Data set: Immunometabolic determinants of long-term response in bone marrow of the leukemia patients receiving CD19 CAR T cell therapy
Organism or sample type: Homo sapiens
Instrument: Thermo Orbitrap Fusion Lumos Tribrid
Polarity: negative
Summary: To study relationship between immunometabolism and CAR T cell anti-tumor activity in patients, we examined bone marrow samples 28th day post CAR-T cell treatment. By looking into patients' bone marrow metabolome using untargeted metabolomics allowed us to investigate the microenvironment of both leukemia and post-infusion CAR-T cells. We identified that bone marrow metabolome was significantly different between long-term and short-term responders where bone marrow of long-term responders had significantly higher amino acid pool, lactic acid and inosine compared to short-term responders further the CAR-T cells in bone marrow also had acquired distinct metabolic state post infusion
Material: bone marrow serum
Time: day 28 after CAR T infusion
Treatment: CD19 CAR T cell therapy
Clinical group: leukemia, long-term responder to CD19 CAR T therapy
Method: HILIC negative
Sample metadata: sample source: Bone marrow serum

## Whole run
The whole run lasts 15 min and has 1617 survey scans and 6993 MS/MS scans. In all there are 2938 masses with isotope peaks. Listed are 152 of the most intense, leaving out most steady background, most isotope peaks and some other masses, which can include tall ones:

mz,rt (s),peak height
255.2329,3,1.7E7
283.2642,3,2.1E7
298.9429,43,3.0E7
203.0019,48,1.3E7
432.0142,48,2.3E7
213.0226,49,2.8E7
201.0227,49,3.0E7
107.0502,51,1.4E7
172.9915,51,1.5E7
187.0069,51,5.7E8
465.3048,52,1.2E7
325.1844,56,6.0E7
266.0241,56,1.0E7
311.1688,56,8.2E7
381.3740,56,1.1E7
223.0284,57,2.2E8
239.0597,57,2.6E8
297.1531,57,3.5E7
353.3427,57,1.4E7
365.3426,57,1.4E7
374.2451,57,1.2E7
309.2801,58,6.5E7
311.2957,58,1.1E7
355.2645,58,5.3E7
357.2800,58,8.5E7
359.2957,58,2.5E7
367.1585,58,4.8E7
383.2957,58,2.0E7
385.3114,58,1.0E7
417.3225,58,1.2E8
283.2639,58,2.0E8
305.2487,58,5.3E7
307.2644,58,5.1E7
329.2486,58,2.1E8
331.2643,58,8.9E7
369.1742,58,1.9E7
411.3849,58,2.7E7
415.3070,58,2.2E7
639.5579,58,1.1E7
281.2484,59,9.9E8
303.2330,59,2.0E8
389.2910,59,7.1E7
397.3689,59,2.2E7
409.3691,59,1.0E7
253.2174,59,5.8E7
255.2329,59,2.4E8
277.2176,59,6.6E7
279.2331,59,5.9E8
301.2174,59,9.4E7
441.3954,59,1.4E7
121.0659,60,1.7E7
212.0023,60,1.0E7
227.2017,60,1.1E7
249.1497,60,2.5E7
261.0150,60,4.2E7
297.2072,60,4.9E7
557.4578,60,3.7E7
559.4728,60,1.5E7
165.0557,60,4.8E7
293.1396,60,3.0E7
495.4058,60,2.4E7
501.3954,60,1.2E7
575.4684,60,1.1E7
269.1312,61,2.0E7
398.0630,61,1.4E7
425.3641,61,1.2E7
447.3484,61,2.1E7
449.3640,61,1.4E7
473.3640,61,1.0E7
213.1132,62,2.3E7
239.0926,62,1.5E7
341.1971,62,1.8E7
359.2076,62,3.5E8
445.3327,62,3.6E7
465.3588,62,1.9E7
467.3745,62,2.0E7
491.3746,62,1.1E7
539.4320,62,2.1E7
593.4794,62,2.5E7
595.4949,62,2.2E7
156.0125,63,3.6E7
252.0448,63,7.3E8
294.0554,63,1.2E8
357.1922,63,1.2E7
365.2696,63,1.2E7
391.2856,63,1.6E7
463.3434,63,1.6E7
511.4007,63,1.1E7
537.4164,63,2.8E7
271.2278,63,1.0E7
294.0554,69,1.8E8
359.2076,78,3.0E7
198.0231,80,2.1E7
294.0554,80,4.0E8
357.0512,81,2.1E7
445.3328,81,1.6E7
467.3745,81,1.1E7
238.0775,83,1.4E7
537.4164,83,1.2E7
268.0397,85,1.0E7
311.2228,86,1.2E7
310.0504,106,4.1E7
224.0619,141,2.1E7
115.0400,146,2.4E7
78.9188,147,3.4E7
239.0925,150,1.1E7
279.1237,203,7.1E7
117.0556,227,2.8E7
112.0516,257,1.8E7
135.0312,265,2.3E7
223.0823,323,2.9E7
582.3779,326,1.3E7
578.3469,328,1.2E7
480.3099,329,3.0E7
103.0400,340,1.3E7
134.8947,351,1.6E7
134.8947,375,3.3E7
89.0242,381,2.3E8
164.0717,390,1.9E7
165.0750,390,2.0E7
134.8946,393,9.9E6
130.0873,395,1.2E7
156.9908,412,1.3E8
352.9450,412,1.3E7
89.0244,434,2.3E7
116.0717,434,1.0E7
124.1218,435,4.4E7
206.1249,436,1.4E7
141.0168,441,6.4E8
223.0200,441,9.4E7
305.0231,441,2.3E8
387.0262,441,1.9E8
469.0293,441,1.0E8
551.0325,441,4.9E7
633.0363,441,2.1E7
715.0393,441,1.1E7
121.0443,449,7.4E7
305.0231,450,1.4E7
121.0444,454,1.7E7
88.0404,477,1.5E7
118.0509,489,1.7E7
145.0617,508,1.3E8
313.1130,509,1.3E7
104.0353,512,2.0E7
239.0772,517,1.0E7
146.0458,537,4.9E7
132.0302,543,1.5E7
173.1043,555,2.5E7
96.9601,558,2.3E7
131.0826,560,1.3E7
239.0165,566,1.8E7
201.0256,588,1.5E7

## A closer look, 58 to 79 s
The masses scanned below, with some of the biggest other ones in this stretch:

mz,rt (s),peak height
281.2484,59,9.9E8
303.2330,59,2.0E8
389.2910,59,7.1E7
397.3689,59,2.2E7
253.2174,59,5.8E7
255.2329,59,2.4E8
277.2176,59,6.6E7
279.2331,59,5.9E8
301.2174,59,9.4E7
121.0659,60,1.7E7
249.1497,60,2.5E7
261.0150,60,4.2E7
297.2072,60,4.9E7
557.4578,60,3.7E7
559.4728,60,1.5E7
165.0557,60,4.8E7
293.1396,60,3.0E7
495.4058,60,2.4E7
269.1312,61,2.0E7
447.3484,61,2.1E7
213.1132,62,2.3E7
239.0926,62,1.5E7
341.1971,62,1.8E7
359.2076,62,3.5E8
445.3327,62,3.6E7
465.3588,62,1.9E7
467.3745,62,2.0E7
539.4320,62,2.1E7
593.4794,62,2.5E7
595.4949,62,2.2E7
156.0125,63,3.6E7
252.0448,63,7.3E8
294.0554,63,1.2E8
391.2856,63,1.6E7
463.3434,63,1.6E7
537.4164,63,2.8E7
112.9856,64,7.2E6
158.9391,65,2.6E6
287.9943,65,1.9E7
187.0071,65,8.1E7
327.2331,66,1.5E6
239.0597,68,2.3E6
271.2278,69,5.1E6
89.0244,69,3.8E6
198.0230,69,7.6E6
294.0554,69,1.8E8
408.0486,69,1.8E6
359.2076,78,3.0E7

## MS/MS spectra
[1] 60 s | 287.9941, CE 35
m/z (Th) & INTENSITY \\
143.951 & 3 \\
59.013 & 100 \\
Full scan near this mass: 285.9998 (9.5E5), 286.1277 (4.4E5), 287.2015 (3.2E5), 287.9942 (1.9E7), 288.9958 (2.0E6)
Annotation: Tentative formulas, best first: C8H8N3O5P2-, score 0.14; C8H6N3O7S-, score 0.09. Low-mass fragments fit 59.013 C2H3O2-.

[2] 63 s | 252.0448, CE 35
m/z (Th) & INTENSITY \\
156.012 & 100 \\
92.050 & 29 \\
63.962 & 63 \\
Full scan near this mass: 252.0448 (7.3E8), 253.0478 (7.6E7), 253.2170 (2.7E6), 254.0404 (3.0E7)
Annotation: Likely formula C10H11N3O3S ([M-H]-, ion C10H10N3O3S-). Estimated probability 1.00. Likely class: Benzene and substituted derivatives.
Peaks:
  m/z 156.012 C6H6NO2S-
  m/z 92.050 C6H6N-

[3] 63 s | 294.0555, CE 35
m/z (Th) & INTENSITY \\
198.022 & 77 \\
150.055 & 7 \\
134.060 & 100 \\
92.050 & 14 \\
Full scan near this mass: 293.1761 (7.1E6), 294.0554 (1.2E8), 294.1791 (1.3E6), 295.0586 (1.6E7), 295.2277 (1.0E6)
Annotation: [M-H]- of C12H13N3O4S; best candidate, uncertain: Acetyl-sulfamethoxazole, CC(=O)Nc1ccc(S(=O)(=O)Nc2cc(C)on2)cc1. Estimated probability 0.53. Likely class: Benzene and substituted derivatives.
Structure candidates for C12H13N3O4S [M-H]-, most likely first:
  Acetyl-sulfamethoxazole, CC(=O)Nc1ccc(S(=O)(=O)Nc2cc(C)on2)cc1 53%
  not listed 47%
Peaks:
  m/z 198.022 C8H8NO3S-
  m/z 150.055 C8H8NO2-
  m/z 134.060 C8H8NO-
  m/z 92.050 C6H6N-

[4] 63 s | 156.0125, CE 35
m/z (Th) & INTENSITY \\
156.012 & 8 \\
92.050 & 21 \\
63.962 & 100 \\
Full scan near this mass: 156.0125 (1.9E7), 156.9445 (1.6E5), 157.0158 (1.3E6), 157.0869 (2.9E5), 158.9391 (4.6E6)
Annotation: Elutes with scan 2, which has this ion among its fragments, so it may be a piece formed before the scan. From this scan alone: Ion formula C6H6NO2S-; adduct and structure open. May be an in-source fragment. Estimated probability 1.00.
Peaks:
  m/z 156.012 C6H6NO2S- (precursor)
  m/z 92.050 C6H6N-

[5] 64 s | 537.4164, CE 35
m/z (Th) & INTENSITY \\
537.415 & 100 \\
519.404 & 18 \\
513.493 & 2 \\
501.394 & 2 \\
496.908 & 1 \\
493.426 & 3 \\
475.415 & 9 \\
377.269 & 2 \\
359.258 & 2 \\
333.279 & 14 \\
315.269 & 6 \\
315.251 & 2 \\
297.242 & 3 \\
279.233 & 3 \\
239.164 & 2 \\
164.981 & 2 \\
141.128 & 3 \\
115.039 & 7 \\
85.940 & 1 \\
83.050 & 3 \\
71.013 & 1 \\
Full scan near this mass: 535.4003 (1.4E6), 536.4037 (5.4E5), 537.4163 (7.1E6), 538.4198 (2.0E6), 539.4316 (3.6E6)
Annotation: Likely formula C32H58O6 ([M-H]-, ion C32H57O6-).

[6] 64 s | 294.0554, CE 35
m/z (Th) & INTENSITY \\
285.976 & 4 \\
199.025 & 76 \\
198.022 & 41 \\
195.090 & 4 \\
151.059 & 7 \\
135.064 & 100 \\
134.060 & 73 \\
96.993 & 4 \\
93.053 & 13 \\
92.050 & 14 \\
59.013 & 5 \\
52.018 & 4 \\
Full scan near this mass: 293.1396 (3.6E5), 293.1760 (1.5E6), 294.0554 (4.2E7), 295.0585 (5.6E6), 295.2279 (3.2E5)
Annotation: Ion formula C12H12N3O4S-; adduct and structure open.

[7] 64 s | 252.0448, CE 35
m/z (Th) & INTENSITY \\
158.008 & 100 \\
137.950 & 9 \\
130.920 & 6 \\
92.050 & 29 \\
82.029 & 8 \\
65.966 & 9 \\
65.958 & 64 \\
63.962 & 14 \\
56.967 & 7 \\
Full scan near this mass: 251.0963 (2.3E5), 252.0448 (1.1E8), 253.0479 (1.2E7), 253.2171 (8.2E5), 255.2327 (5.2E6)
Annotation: Likely formula C10H11N3O3S ([M-H]-, ion C10H10N3O3S-).

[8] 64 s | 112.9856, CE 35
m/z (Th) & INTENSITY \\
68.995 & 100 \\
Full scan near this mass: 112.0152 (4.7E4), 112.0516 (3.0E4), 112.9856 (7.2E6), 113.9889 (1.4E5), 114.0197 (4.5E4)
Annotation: Tentatively Trifluoroacetic acid, O=C(O)C(F)(F)F or a related isomer (C2HF3O2, [M-H]-). Estimated probability 0.52. Likely class: Carboxylic acids and derivatives.
Structure candidates for C2HF3O2 [M-H]-, most likely first:
  Trifluoroacetic acid, O=C(O)C(F)(F)F 49%
  not listed 51%
Peaks:
  m/z 68.995 CF3-

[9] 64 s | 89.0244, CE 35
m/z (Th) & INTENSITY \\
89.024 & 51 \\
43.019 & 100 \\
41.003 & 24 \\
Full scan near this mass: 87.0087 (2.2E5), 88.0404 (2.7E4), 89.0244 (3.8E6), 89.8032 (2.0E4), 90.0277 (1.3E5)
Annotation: Ion formula C3H5O3-; adduct and structure open. Estimated probability 1.00.
Peaks:
  m/z 89.024 C3H5O3- (precursor)
  m/z 43.019 C2H3O-
  m/z 41.003 C2HO-

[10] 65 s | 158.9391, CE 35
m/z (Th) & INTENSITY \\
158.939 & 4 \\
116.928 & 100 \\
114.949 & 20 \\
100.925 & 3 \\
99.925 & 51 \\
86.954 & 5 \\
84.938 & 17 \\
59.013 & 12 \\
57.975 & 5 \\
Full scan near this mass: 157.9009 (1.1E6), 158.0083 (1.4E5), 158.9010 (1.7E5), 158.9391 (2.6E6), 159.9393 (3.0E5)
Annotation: Reads as inorganic or metal-containing ion. Estimated probability 0.80.

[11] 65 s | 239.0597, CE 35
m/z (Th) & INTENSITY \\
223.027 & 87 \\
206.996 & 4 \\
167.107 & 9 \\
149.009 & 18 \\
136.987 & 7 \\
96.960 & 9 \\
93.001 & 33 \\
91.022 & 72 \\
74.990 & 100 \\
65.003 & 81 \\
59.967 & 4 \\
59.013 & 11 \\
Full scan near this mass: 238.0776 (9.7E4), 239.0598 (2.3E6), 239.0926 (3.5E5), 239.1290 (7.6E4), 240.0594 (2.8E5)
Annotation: Tentative formulas, best first: C8H15O6S-, score 0.83. If right, neutral C8H16O6S, [M-H]-. Assuming C8H15O6S-: peaks explained: 223.027 C7H11O6S-, 149.009 C4H5O6-, 96.960 HO4S-, 93.001 C2H5O2S-, 91.022 C3H7OS-, 74.990 C2H3OS-, 65.003 C4HO-, 59.013 C2H3O2-. Neutral losses: C6H10O4 to 93.001.

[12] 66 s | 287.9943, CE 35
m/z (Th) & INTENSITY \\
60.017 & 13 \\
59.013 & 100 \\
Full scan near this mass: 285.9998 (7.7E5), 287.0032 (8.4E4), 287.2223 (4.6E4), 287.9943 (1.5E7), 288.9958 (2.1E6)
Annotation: Tentative formulas, best first: C8H8N3O5P2-, score 0.20. Low-mass fragments fit 59.013 C2H3O2-.

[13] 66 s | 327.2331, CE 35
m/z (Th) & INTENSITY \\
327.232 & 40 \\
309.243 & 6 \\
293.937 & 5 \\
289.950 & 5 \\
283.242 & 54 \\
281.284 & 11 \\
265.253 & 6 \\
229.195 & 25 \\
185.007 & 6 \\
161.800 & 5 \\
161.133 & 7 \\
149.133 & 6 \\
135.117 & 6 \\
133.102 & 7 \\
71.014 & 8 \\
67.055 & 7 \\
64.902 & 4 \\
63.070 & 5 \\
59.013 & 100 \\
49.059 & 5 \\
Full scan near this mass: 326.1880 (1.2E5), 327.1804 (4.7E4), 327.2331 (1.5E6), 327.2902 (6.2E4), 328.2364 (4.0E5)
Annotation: A weak lead: FA 22:6, C22H32O2, [M-H]-. Estimated probability 0.50.
Peaks:
  m/z 327.232 C22H31O2- (precursor)
  m/z 283.242 C21H31-
  m/z 229.195 C17H25-
  m/z 161.133 C12H17-
  m/z 149.133 C11H17-
  m/z 135.117 C10H15-
  m/z 133.102 C10H13-
  m/z 71.014 C3H3O2-
  m/z 67.055 C5H7-
  m/z 59.013 C2H3O2-

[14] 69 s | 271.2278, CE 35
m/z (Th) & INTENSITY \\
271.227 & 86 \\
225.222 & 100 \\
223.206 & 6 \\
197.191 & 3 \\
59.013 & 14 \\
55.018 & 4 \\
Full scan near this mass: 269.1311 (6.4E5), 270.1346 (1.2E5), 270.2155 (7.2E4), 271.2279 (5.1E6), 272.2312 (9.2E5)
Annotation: Ion formula C16H31O3-; adduct and structure open. Estimated probability 1.00. Likely class: Fatty Acyls.
Peaks:
  m/z 271.227 C16H31O3- (precursor)
  m/z 225.222 C15H29O-
  m/z 223.206 C15H27O-
  m/z 59.013 C2H3O2-
  m/z 55.018 C3H3O-

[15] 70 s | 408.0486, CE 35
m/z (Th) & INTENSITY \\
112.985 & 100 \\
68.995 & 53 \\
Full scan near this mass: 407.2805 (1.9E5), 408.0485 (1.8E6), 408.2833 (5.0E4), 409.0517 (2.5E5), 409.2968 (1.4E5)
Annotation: [M+CF3COO]- of C12H13N3O4S: Acetyl-sulfamethoxazole, CC(=O)Nc1ccc(S(=O)(=O)Nc2cc(C)on2)cc1. Estimated probability 0.91. Likely class: Benzene and substituted derivatives. This ion alone may not settle the call.
Peaks:
  m/z 112.985 C2F3O2-
  m/z 68.995 CF3-

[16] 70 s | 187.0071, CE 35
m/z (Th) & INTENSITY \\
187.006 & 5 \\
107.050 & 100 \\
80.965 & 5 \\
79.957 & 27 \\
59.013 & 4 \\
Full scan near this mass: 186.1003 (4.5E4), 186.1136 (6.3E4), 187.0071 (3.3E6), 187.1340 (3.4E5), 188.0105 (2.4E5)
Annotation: Likely formula C7H8O4S ([M-H]-, ion C7H7O4S-). Estimated probability 1.00. Likely class: Organic sulfuric acids and derivatives.
Structure candidates for C7H8O4S [M-H]-, most likely first:
  p-Cresol sulfate, Cc1ccc(OS(=O)(=O)O)cc1 47%
  o-cresol sulfate, Cc1ccccc1OS(=O)(=O)O 5%
  not listed 48%
Peaks:
  m/z 187.006 C7H7O4S- (precursor)
  m/z 107.050 C7H7O-
  m/z 80.965 HO3S-

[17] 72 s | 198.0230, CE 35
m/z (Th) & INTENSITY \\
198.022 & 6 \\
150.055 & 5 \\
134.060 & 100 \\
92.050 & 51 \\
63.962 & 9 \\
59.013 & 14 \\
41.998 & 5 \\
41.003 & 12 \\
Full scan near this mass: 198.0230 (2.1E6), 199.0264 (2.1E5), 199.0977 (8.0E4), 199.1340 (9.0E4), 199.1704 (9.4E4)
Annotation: Ion formula C8H8NO3S-; adduct and structure open. Estimated probability 1.00. Likely class: Benzene and substituted derivatives.
Peaks:
  m/z 198.022 C8H8NO3S- (precursor)
  m/z 150.055 C8H8NO2-
  m/z 134.060 C8H8NO-
  m/z 92.050 C6H6N-
  m/z 59.013 C2H3O2-
  m/z 41.998 CNO-
  m/z 41.003 C2HO-

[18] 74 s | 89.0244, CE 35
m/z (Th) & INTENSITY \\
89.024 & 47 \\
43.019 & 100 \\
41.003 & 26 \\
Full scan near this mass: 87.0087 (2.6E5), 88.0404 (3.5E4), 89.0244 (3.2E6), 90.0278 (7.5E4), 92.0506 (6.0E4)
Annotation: Ion formula C3H5O3-; adduct and structure open. Estimated probability 1.00.
Peaks:
  m/z 89.024 C3H5O3- (precursor)
  m/z 43.019 C2H3O-
  m/z 41.003 C2HO-

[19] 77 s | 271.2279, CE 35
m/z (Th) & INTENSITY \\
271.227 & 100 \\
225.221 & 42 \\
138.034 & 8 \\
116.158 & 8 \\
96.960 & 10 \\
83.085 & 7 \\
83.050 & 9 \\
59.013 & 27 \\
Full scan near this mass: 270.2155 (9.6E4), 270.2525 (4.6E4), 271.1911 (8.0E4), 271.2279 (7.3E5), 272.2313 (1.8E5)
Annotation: Ion formula C16H31O3-; adduct and structure open. Estimated probability 0.98. Likely class: Fatty Acyls.
Peaks:
  m/z 271.227 C16H31O3- (precursor)
  m/z 225.221 C15H29O-
  m/z 83.050 C5H7O-
  m/z 59.013 C2H3O2-

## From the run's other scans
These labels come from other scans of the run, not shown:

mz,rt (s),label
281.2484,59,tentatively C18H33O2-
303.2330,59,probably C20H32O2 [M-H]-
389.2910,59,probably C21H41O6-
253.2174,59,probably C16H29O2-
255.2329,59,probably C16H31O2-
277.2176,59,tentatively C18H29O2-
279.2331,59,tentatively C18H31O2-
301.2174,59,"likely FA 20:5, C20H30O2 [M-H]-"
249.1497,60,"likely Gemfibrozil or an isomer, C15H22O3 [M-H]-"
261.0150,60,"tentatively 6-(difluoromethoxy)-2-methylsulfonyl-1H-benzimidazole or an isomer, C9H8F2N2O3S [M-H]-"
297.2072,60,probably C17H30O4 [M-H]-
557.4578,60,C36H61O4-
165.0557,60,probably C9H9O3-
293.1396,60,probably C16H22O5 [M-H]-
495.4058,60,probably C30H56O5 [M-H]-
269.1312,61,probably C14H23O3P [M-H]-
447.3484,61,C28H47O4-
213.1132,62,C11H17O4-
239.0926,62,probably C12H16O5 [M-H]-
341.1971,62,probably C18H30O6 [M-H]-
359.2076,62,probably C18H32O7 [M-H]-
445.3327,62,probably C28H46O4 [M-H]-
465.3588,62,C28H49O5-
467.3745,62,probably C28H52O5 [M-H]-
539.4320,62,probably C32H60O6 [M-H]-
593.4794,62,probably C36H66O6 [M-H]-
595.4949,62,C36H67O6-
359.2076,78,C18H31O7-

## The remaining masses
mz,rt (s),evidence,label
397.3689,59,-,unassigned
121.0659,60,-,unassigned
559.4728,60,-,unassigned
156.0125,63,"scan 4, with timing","C6H6NO2S-, probably an in-source fragment of the molecule that gives 252.0448 (C10H11N3O3S)"
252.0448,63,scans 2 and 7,probably C10H11N3O3S [M-H]-
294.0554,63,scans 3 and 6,"tentatively Acetyl-sulfamethoxazole, C12H13N3O4S [M-H]-"
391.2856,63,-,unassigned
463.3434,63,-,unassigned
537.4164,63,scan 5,probably C32H58O6 [M-H]-
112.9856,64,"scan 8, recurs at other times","tentatively Trifluoroacetic acid or an isomer, C2HF3O2 [M-H]-, usually a lab contaminant (perhaps background, or a peak's tail)"
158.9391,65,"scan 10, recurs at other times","probably an inorganic or metal-containing ion (perhaps background, or a peak's tail)"
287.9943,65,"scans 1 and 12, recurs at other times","unassigned (perhaps background, or a peak's tail)"
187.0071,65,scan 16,probably C7H8O4S [M-H]-
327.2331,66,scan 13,"tentatively FA 22:6, C22H32O2 [M-H]-"
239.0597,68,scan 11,unassigned
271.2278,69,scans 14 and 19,C16H31O3-
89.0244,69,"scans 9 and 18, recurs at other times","C3H5O3- (perhaps background, or a peak's tail)"
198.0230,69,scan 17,C8H8NO3S-
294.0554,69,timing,probably [M-H]- of the molecule that gives 408.0486 (likely Acetyl-sulfamethoxazole)
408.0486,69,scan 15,"likely Acetyl-sulfamethoxazole, C12H13N3O4S [M+CF3COO]-"

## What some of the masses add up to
- At 63 s, 2 masses probably come from one molecule, C10H11N3O3S: 252.0448 [M-H]- and 156.0125 fragment.
- At 69 s, 2 masses probably come from one molecule, likely Acetyl-sulfamethoxazole (C12H13N3O4S): 408.0486 [M+CF3COO]- and 294.0554 [M-H]-.